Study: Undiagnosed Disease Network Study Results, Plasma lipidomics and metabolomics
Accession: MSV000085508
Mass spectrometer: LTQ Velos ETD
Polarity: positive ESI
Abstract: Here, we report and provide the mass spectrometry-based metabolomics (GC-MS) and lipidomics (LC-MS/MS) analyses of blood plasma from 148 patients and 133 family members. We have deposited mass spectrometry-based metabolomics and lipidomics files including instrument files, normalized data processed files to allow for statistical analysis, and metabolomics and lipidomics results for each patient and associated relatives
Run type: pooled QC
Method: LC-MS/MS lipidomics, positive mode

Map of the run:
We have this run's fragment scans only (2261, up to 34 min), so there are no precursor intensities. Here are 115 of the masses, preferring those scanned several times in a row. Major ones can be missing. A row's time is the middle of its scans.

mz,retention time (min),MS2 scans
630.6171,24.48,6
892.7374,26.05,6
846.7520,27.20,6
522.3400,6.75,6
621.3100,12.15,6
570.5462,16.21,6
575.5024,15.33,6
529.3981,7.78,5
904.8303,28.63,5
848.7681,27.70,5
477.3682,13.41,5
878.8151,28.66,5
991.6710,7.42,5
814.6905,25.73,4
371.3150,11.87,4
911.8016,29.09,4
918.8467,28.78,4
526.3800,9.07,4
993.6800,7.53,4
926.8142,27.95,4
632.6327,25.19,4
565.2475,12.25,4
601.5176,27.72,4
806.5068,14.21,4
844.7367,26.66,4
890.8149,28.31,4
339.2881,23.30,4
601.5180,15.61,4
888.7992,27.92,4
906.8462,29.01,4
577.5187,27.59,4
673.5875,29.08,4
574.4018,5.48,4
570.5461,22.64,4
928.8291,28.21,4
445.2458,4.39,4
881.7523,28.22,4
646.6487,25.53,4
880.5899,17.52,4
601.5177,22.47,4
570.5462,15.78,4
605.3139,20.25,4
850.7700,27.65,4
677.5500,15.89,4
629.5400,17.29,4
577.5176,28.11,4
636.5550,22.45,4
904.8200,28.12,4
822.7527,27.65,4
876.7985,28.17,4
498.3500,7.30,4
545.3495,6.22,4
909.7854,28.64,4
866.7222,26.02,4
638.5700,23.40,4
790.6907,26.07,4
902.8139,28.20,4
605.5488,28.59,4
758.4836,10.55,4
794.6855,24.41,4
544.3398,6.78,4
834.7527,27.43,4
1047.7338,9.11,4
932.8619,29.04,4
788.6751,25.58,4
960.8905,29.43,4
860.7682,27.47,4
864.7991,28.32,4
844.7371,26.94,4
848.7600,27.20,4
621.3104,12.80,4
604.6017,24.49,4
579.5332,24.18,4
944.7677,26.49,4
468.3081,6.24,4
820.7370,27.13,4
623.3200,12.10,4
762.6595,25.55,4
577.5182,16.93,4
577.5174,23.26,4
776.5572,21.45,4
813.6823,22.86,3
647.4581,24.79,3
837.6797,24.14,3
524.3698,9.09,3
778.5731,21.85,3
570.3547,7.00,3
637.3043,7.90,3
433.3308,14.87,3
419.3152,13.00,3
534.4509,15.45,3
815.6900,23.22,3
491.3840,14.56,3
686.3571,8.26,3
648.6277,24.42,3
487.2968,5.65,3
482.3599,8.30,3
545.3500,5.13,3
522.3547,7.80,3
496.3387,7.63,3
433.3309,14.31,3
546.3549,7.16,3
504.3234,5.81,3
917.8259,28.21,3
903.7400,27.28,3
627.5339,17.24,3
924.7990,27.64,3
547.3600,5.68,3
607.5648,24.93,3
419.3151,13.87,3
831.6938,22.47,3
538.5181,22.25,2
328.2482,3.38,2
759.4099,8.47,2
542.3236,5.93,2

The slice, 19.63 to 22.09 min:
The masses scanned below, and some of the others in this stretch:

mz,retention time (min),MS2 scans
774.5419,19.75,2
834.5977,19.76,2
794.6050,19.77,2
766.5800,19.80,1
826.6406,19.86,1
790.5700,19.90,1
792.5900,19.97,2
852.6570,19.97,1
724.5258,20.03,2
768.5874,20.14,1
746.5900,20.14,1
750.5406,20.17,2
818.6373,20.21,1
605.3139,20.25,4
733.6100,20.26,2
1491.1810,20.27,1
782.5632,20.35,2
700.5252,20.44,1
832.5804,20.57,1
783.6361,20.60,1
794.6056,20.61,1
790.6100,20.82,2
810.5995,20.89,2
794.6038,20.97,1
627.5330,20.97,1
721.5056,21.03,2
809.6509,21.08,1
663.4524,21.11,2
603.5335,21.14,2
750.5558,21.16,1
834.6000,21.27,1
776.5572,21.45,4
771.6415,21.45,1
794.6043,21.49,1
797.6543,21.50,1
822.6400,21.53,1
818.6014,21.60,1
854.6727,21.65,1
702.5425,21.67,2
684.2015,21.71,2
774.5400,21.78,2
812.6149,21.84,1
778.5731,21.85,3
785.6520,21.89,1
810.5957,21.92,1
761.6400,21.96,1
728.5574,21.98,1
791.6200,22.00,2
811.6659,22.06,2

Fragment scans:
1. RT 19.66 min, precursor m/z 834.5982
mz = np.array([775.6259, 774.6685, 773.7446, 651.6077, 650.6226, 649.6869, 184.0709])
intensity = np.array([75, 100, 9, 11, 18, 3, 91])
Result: Best ion formula, uncertain: C48H85NO8P+. A better scan would help confirm this.

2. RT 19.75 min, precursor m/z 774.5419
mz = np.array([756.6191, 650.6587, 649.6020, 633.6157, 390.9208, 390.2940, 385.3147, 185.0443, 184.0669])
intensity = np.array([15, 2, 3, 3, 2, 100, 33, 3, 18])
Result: Best ion formula, uncertain: C45H77NO7P+. A better scan would help confirm this.

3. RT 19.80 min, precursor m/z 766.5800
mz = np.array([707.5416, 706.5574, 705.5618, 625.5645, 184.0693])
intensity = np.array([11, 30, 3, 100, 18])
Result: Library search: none. Formula: undetermined. Precursor loses C2H4O2 to 706.5574, C2H8NO4P to 625.5645.

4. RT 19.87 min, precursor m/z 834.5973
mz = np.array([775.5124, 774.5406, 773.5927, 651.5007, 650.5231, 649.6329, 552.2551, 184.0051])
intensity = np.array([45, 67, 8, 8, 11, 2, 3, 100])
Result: The ion is C48H85NO8P+. A better scan would help confirm this.

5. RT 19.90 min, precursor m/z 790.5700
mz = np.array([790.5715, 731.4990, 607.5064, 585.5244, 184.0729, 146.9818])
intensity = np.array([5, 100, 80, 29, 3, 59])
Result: Likely formula C44H82NO7P ([M+Na]+, ion C44H82NNaO7P+). (p = 0.75). Class: Glycerophospholipids.
Peaks: m/z 146.9818 C2H5NaO4P+ | m/z 585.5244 C39H69O3+ | m/z 731.4990 C41H73NaO7P+ (loss of C3H9N) | m/z 790.5715 precursor

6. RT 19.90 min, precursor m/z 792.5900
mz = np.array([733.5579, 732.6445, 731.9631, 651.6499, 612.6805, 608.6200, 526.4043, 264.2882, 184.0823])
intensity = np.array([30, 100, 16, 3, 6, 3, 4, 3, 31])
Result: Best ion formula, uncertain: C46H83NO7P+. Much of the strong signal is not assigned to this ion.

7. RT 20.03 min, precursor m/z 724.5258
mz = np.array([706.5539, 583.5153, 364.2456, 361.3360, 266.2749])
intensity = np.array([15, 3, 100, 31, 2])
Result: Best ion formula, uncertain: C41H75NO7P+. A better scan would help confirm this.

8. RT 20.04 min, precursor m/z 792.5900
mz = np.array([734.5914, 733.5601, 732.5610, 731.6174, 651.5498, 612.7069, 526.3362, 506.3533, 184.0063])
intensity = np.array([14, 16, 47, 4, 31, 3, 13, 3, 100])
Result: Best ion formula, uncertain: C46H83NO7P+. (p = 0.82) Class: Glycerophospholipids. A better scan would help confirm this.

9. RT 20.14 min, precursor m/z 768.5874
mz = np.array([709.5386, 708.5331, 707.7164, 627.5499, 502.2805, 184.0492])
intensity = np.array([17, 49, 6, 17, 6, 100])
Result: A weak lead: PC 36:2, C44H84NO8P, [M+H-H2O]+. (p = 0.67).
Peaks: m/z 708.5331 C41H75NO6P+ (loss of C3H8O)

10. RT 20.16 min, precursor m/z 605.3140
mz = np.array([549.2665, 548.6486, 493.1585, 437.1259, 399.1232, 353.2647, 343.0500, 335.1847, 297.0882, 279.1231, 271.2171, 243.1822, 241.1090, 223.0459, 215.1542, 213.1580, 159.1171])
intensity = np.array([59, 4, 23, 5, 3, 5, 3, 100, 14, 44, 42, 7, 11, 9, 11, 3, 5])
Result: The ion is C33H51O6P2+. A better scan would help confirm this.

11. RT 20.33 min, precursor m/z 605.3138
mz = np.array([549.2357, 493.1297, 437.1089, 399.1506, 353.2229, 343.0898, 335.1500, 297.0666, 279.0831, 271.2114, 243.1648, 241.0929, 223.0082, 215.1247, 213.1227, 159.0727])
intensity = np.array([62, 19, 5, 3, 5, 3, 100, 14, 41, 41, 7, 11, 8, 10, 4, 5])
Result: The ion is C33H51O6P2+. A better scan would help confirm this.

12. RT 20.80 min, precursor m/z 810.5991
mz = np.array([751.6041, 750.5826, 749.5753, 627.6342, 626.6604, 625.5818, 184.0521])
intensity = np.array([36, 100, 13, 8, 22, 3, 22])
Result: A weak lead: PC 38:4, C46H84NO8P, [M+H]+. A better scan would help confirm this. (p = 0.66).
Peaks: m/z 626.6604 C44H84N+ | m/z 750.5826 C44H81NO6P+ (loss of C2H4O2)

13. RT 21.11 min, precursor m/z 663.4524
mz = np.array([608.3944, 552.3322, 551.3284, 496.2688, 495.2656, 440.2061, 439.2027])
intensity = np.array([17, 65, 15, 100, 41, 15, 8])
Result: Likely Tris(2,4-di-tert-butylphenyl)phosphate, CC(C)(C)c1ccc(OP(=O)(Oc2ccc(C(C)(C)C)cc2C(C)(C)C)Oc2ccc(C(C)(C)C)cc2C(C)(C)C)c(C(C)(C)C)c1 (C42H63O4P, [M+H]+).

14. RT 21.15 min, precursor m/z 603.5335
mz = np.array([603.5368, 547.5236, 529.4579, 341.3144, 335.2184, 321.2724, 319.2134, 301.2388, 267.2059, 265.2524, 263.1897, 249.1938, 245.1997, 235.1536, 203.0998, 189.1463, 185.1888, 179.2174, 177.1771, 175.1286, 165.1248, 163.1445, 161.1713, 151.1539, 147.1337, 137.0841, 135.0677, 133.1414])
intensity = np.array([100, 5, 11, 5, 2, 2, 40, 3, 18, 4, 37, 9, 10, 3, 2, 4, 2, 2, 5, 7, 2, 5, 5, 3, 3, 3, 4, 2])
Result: Best ion formula, uncertain: C39H71O4+. A better scan would help confirm this.

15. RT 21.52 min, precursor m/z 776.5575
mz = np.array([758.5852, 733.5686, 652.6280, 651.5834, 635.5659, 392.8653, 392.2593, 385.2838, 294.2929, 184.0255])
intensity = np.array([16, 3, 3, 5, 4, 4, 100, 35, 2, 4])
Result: A weak lead: PE 40:5, C45H80NO8P, [M+H-H2O]+. (p = 0.65).
Peaks: m/z 392.2593 C26H34NO2+

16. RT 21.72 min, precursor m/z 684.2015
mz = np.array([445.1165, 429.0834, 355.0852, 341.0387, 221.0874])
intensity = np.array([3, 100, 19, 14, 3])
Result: Reads as siloxane background ion. (p = 0.95)

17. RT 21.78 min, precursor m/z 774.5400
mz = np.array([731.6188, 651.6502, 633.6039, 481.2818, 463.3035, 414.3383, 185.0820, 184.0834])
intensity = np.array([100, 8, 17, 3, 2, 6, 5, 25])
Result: Best ion formula, uncertain: C43H78NNaO7P+. A better scan would help confirm this. Much of the strong signal is not assigned to this ion.

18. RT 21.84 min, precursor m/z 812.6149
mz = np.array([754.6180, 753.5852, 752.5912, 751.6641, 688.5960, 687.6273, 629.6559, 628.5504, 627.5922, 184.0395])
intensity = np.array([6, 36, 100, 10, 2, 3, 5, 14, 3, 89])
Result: Best ion formula, uncertain: C46H87NO8P+. A better scan would help confirm this.

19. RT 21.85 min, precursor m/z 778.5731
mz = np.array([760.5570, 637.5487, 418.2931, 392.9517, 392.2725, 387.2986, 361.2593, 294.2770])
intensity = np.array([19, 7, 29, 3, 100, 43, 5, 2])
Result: A weak lead: PE O-40:6, C45H80NO7P, [M+H]+. (p = 0.67)

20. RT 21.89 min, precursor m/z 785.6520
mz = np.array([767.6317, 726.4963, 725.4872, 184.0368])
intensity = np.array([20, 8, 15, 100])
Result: A weak lead: SM 40:2;O2, C45H89N2O6P, [M+H]+. A better scan would help confirm this. (p = 0.69).
Peaks: m/z 184.0368 C4H11NO5P+

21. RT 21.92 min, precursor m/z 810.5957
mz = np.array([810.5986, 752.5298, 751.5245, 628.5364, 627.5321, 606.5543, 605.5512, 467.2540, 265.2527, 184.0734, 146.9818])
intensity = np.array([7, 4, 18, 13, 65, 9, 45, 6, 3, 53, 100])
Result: The ion is C44H86NNaO8P+. A better scan would help confirm this. (p = 0.93).
Peaks: m/z 146.9818 C2H5NaO4P+ | m/z 467.2540 C23H41NaO6P+ | m/z 605.5512 C39H73O4+ | m/z 751.5245 C41H77NaO8P+ (loss of C3H9N) | m/z 810.5986 precursor

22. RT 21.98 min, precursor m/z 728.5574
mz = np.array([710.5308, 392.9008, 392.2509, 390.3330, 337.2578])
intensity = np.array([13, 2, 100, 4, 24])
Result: A weak lead: PE 36:1, C41H80NO8P, [M+H-H2O]+. (p = 0.68)

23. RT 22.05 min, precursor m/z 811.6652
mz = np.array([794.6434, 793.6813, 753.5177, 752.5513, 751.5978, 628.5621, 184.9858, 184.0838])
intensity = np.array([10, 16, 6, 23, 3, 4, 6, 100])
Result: Best ion formula, uncertain: C47H92N2O6P+. A better scan would help confirm this. (p = 0.69).
Peaks: m/z 184.0838 C8H12N2O3+• | m/z 794.6434 C47H89NO6P+ (loss of NH3)

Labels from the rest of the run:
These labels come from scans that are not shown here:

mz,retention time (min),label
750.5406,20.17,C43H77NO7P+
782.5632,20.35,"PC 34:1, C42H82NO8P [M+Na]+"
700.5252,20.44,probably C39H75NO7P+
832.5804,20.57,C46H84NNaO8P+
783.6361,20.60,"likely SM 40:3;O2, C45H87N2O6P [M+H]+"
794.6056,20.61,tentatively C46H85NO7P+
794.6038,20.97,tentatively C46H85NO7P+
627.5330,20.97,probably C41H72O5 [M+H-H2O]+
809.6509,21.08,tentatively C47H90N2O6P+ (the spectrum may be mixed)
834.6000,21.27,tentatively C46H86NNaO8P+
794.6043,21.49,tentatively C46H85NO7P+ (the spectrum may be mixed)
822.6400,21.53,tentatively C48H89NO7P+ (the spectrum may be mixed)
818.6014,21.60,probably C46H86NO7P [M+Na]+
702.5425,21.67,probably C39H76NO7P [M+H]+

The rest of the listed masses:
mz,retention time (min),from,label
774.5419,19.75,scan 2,tentatively C45H77NO7P+
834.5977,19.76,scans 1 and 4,tentatively C48H85NO8P+
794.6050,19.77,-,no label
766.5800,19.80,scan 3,no label
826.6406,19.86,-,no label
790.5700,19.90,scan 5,probably C44H82NO7P [M+Na]+
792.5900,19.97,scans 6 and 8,tentatively C46H83NO7P+ (the spectrum may be mixed)
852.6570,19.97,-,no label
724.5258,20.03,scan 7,tentatively C41H75NO7P+
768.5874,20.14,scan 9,"tentatively PC 36:2, C44H84NO8P [M+H-H2O]+"
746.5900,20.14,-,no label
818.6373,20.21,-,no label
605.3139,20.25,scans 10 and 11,probably C33H51O6P2+
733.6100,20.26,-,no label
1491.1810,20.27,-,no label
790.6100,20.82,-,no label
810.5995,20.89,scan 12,"tentatively PC 38:4, C46H84NO8P [M+H]+"
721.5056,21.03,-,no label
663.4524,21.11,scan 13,"likely Tris(2,4-di-tert-butylphenyl)phosphate, C42H63O4P [M+H]+, usually a lab contaminant"
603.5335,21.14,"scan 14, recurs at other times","tentatively C39H71O4+ (perhaps background, or a peak's tail)"
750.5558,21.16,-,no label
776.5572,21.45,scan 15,"tentatively PE 40:5, C45H80NO8P [M+H-H2O]+"
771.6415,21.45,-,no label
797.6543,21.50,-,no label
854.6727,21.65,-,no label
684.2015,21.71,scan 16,probably a siloxane background ion
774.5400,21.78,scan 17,tentatively C43H78NNaO7P+ (the spectrum may be mixed)
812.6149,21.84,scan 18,tentatively C46H87NO8P+
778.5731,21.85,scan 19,"tentatively PE O-40:6, C45H80NO7P [M+H]+"
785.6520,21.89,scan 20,"tentatively SM 40:2;O2, C45H89N2O6P [M+H]+"
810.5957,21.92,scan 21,probably C44H86NNaO8P+
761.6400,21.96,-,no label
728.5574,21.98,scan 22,"tentatively PE 36:1, C41H80NO8P [M+H-H2O]+"
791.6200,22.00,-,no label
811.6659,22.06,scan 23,tentatively C47H92N2O6P+